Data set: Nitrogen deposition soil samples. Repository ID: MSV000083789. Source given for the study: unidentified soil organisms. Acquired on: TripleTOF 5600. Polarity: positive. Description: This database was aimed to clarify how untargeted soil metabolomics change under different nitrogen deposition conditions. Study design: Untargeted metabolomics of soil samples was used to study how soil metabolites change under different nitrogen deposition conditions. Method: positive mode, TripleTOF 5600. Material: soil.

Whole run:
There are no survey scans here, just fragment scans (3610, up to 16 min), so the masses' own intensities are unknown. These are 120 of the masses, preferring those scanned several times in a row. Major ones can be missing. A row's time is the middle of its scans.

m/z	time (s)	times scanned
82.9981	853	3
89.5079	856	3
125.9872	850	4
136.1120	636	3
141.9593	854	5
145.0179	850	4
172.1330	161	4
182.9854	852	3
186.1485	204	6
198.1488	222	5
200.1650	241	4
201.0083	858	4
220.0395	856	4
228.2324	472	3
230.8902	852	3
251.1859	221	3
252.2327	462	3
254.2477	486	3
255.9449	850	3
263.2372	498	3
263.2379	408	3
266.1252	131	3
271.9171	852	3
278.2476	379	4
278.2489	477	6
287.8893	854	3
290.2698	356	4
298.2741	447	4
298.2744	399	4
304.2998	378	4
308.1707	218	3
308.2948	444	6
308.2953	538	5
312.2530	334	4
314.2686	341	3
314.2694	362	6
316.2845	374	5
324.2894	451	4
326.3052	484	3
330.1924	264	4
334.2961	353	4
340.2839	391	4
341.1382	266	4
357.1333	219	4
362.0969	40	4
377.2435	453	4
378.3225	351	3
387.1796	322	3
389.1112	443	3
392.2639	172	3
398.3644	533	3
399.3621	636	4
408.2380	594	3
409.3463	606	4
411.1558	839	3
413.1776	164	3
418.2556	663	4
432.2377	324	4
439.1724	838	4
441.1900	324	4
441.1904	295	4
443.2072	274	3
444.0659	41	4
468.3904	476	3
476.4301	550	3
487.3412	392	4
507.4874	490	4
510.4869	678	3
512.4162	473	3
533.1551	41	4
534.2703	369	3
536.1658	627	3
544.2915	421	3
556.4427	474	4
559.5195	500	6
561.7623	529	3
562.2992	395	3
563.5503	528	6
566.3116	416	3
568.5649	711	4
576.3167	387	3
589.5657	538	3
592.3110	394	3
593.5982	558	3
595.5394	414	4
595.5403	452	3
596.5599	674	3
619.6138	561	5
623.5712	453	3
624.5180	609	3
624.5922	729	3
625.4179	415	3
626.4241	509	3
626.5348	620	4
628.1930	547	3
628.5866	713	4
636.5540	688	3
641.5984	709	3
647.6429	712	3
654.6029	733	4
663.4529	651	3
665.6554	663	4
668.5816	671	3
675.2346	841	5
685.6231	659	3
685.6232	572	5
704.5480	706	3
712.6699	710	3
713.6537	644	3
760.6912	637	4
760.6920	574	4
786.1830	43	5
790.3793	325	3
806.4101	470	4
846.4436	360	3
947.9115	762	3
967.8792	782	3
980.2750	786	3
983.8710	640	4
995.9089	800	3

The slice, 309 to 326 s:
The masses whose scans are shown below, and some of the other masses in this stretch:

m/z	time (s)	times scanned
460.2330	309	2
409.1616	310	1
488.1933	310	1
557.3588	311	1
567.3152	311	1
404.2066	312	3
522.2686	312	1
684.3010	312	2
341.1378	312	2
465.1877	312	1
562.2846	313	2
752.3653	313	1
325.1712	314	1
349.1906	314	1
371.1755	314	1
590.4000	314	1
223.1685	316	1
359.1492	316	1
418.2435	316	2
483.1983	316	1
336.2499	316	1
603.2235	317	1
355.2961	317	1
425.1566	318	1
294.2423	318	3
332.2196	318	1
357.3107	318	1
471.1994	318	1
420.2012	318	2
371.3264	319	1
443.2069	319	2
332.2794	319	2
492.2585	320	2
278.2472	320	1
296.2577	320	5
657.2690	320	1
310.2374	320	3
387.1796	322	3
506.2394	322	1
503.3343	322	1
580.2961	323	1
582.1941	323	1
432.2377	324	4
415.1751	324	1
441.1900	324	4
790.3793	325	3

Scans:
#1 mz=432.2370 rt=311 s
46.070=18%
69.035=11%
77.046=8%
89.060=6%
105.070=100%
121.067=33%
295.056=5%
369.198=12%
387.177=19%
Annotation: Ion formula probably C24H34NO6+. (p = 0.85).
Annotated peaks:
69.035 = C4H5O+
105.070 = C8H9+
387.177 = C22H27O6+

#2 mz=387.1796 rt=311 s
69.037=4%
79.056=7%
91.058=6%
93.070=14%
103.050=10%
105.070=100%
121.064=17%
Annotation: C22H27O6+; most likely C22H26O6 as [M+H]+. No structure assigned. (p = 0.91).
Ranked candidates for C22H26O6 [M+H]+:
Cc1ccc(C2OC3COC(c4ccc(C)cc4)OC3C(C(O)CO)O2)cc1: 0.51
Cc1ccc(C2OCC(C3OC(c4ccc(C)cc4)OC3C(O)CO)O2)cc1: 0.05
Cc1ccc(C2OCC(C(O)C(O)C3COC(c4ccc(C)cc4)O3)O2)cc1: 0.04
other: 0.40
Annotated peaks:
93.070 = C7H9+
105.070 = C8H9+
121.064 = C8H9O+

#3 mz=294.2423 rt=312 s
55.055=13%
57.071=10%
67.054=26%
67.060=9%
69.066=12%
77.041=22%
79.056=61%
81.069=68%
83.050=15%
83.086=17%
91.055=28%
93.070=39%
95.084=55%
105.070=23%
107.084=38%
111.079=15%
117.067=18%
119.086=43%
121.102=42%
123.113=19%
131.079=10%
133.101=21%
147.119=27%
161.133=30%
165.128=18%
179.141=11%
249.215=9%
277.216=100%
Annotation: Composition C18H32NO2+; not identified further. (p = 0.97).
Annotated peaks:
55.055 = C4H7+
57.071 = C4H9+
67.054 = C5H7+
81.069 = C6H9+
83.050 = C5H7O+
83.086 = C6H11+
91.055 = C7H7+
93.070 = C7H9+
95.084 = C7H11+
105.070 = C8H9+
107.084 = C8H11+
119.086 = C9H11+
121.102 = C9H13+
133.101 = C10H13+
161.133 = C12H17+
165.128 = C11H17O+
179.141 = C12H19O+
277.216 = C18H29O2+

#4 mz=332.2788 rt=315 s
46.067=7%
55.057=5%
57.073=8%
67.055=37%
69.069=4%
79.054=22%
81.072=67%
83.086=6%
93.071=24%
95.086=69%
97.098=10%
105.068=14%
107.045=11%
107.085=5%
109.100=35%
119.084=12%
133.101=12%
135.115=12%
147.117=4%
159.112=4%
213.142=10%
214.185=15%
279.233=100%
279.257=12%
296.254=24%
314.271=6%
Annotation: C18H38NO4+; most likely C18H34O4 as [M+NH4]+. No structure assigned. (p = 0.91). Class: Fatty Acyls.
Annotated peaks:
67.055 = C5H7+
69.069 = C5H9+
79.054 = C6H7+
83.086 = C6H11+
93.071 = C7H9+
95.086 = C7H11+
107.085 = C8H11+
109.100 = C8H13+
133.101 = C10H13+
147.117 = C11H15+
279.233 = C18H31O2+
314.271 = C18H36NO3+

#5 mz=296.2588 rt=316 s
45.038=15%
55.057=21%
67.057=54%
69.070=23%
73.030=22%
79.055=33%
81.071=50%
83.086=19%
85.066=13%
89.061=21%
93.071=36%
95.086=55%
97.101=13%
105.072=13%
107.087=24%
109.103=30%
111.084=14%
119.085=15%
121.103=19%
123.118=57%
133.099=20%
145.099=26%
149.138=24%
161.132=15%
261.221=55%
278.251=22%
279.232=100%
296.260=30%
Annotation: Composition C18H34NO2+; not identified further. (p = 1.00).
Annotated peaks:
69.070 = C5H9+
79.055 = C6H7+
81.071 = C6H9+
83.086 = C6H11+
85.066 = C5H9O+
93.071 = C7H9+
95.086 = C7H11+
97.101 = C7H13+
107.087 = C8H11+
119.085 = C9H11+
123.118 = C9H15+
161.132 = C12H17+
261.221 = C18H29O+
279.232 = C18H31O2+
296.260 = precursor

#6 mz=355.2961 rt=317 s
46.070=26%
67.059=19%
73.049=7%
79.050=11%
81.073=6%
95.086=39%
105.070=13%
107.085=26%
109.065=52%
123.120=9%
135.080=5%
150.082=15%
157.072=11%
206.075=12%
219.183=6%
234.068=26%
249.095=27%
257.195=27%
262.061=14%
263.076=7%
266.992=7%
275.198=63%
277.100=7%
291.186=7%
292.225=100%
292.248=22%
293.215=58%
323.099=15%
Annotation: Small ions: 105.070 C8H9+, 95.086 C7H11+. Formula: undetermined. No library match.

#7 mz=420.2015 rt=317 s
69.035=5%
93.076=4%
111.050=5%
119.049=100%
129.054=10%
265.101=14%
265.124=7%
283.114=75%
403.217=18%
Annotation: Ion formula probably C22H30NO7+. This ion alone may not settle the call. Much of the strong signal is not assigned to this ion.

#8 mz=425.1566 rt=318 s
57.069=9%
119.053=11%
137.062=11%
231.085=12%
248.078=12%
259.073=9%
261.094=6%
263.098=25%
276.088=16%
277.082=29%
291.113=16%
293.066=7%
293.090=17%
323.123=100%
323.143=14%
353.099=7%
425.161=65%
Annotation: Small ions: 57.069 C4H9+. Ranked ion formulas (unconfirmed): C20H29N2O4S2+ 0.11. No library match.

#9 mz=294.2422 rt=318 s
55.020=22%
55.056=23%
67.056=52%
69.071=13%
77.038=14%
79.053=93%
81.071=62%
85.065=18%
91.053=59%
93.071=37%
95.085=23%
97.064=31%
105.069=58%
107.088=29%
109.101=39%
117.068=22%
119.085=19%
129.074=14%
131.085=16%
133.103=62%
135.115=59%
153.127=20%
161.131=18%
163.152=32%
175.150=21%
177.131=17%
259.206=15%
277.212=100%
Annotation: Composition C18H32NO2+; not identified further. (p = 0.98).
Ranked candidates:
CC12CCC(O)CC1CCC1C3CCC(=O)C3CCC12 as [M+NH4]+: 0.04
19 norandrosterone, CC12CCC3C4CCC(O)CC4CCC3C1CCC2=O as [M+NH4]+: 0.04
Epohelmin B, CCCCCC=CC(=O)CCCC1CC2OC2CCCN1 as [M+H]+: 0.03
other: 0.89
Annotated peaks:
69.071 = C5H9+
77.038 = C6H5+
79.053 = C6H7+
81.071 = C6H9+
85.065 = C5H9O+
91.053 = C7H7+
93.071 = C7H9+
95.085 = C7H11+
97.064 = C6H9O+
105.069 = C8H9+
109.101 = C8H13+
119.085 = C9H11+
131.085 = C10H11+
153.127 = C10H17O+
259.206 = C18H27O+

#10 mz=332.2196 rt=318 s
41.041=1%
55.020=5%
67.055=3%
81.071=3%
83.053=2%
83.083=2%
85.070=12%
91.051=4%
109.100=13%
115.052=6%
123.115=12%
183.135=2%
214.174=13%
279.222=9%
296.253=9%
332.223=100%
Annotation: Composition C18H31NNaO3+; not identified further. This ion alone may not settle the call.

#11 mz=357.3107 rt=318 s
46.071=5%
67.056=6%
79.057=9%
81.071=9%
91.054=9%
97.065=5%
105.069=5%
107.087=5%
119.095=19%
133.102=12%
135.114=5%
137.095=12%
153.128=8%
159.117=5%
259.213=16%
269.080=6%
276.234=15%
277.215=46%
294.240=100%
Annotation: Small ions: 153.128 C10H17O+, 91.054 C7H7+, 81.071 C6H9+. Ranked ion formulas (unconfirmed): C20H41N2O3+ 0.42. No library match.

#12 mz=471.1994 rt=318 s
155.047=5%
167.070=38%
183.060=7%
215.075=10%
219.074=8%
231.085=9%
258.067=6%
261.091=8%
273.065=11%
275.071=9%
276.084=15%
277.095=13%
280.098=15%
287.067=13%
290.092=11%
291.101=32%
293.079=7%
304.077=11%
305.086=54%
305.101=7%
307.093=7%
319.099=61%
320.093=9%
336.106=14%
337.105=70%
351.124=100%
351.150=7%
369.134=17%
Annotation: Ion formula probably C26H31O8+. A better scan would help confirm this. (p = 0.75).
Annotated peaks:
167.070 = C9H11O3+
215.075 = C6H15O8+
231.085 = C10H15O6+
261.091 = C18H13O2+
291.101 = C19H15O3+
293.079 = C18H13O4+
305.101 = C16H17O6+
337.105 = C20H17O5+
351.124 = C21H19O5+
369.134 = C21H21O6+

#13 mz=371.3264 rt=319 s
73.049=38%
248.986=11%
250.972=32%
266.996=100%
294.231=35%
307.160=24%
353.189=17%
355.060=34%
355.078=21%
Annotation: Reads as siloxane background ion. A better scan would help confirm this. (p = 0.93)

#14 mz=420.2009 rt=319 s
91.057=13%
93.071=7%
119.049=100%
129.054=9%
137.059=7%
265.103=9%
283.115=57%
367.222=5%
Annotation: C22H30NO7+; most likely C22H26O7 as [M+NH4]+. No structure assigned. (p = 0.89).
Annotated peaks:
93.071 = C7H9+
119.049 = C8H7O+
129.054 = C6H9O3+
137.059 = C8H9O2+

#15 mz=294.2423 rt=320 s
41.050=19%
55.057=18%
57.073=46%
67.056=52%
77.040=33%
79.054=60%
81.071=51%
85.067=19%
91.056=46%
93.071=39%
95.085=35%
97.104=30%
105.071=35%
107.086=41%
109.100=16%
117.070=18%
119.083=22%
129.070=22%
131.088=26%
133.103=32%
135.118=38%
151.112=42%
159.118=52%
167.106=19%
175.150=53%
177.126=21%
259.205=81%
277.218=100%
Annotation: Ion formula probably C18H32NO2+. (p = 0.87).
Ranked candidates for C18H28O2 [M+NH4]+:
19 norandrosterone, CC12CCC3C4CCC(O)CC4CCC3C1CCC2=O: 0.07
17beta-hydroxy-5beta-estran-3-one, CC12CCC3C4CCC(=O)CC4CCC3C1CCC2O: 0.05
other: 0.88
Annotated peaks:
79.054 = C6H7+
81.071 = C6H9+
93.071 = C7H9+
95.085 = C7H11+
107.086 = C8H11+
109.100 = C8H13+
117.070 = C9H9+
129.070 = C10H9+
135.118 = C10H15+
151.112 = C10H15O+
159.118 = C12H15+
167.106 = C10H15O2+
177.126 = C12H17O+
259.205 = C18H27O+
277.218 = C18H29O2+

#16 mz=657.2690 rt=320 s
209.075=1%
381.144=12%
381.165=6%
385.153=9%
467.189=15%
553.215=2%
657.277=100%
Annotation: Ion formula probably C29H46NaO15+. This ion alone may not settle the call. (p = 0.70).
Annotated peaks:
385.153 = C18H25O9+
657.277 = precursor

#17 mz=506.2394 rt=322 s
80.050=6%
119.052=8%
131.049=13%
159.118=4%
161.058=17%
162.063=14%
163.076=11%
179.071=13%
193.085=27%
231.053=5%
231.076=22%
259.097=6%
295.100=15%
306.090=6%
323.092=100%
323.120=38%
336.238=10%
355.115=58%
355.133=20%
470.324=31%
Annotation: Ion formula probably C26H36NO9+. This ion alone may not settle the call. Much of the strong signal is not assigned to this ion.

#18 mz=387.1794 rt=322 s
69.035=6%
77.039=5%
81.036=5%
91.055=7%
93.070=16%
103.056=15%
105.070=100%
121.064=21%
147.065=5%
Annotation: C22H27O6+; most likely C22H26O6 as [M+H]+. No structure assigned. (p = 0.90).
Ranked candidates for C22H26O6 [M+H]+:
Cc1ccc(C2OC3COC(c4ccc(C)cc4)OC3C(C(O)CO)O2)cc1: 0.51
Cc1ccc(C2OCC(C3OC(c4ccc(C)cc4)OC3C(O)CO)O2)cc1: 0.05
Cc1ccc(C2OCC(C(O)C(O)C3COC(c4ccc(C)cc4)O3)O2)cc1: 0.04
other: 0.40
Annotated peaks:
77.039 = C6H5+
91.055 = C7H7+
93.070 = C7H9+
105.070 = C8H9+
121.064 = C8H9O+
147.065 = C6H11O4+

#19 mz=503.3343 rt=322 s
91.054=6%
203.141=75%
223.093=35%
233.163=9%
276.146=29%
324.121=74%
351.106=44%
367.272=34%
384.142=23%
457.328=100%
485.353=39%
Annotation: Ion formula probably C30H47O6+. A better scan would help confirm this.

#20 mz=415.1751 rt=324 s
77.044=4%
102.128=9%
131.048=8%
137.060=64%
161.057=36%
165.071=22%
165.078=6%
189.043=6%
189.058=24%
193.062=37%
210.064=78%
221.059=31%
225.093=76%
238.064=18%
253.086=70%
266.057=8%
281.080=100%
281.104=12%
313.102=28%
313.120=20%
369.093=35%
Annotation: Ion formula probably C23H27O7+. (p = 0.60).
Ranked candidates for C23H26O7 [M+H]+:
Cytorhizin C, COCC1OC23Oc4cccc(O)c4C(O)(c4c(O)cc(C)c(c42)OC1(C)C)C3C: 0.18
other: 0.82
Annotated peaks:
131.048 = C9H7O+
137.060 = C8H9O2+
165.071 = C13H9+
221.059 = C15H9O2+
253.086 = C16H13O3+
281.080 = C17H13O4+
281.104 = C14H17O6+
313.120 = C22H17O2+

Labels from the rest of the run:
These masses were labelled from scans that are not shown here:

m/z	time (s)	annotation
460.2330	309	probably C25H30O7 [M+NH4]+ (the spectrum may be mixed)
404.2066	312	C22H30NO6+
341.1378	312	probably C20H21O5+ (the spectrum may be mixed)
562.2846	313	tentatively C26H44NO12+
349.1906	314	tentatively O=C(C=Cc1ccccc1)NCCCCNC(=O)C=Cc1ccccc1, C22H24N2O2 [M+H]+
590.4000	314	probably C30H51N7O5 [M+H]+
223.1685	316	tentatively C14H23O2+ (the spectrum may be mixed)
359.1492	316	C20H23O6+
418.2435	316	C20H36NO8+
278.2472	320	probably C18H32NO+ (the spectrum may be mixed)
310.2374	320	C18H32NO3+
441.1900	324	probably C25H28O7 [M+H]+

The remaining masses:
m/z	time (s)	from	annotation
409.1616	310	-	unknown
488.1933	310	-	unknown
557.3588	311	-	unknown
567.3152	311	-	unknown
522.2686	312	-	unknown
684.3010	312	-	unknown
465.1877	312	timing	probably [M+Na]+ of the molecule that gives 460.2330 (C25H30O7)
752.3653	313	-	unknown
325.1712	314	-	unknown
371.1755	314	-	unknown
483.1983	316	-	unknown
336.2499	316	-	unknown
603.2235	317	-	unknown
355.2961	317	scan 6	unknown
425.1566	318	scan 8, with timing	probably [M+Na]+ of the molecule that gives 420.2012 (C22H26O7)
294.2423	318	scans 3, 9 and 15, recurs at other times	C18H32NO2+ (perhaps background, or a peak's tail)
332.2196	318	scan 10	probably C18H31NNaO3+
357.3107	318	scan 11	unknown
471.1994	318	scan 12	tentatively C26H31O8+
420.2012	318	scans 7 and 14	probably C22H26O7 [M+NH4]+
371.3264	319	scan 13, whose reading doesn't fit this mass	unknown
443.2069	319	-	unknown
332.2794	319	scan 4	probably C18H34O4 [M+NH4]+
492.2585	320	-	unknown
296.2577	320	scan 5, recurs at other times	C18H34NO2+ (perhaps background, or a peak's tail)
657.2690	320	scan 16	tentatively C29H46NaO15+
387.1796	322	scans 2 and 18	probably C22H26O6 [M+H]+
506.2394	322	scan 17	tentatively C26H36NO9+ (the spectrum may be mixed)
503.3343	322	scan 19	tentatively C30H47O6+
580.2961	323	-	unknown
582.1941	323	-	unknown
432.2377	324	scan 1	tentatively C24H34NO6+
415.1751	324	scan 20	tentatively C23H27O7+
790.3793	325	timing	probably [2M+NH4]+ of the molecule that gives 387.1796 (C22H26O6)

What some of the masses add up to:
- At 309 s, 2 masses probably come from one molecule, C25H30O7: 460.2330 [M+NH4]+ and 465.1877 [M+Na]+.
- At 318 s, 2 masses probably come from one molecule, C22H26O7: 420.2012 [M+NH4]+ and 425.1566 [M+Na]+.
- At 322 s, 2 masses probably come from one molecule, C22H26O6: 387.1796 [M+H]+ and 790.3793 [2M+NH4]+.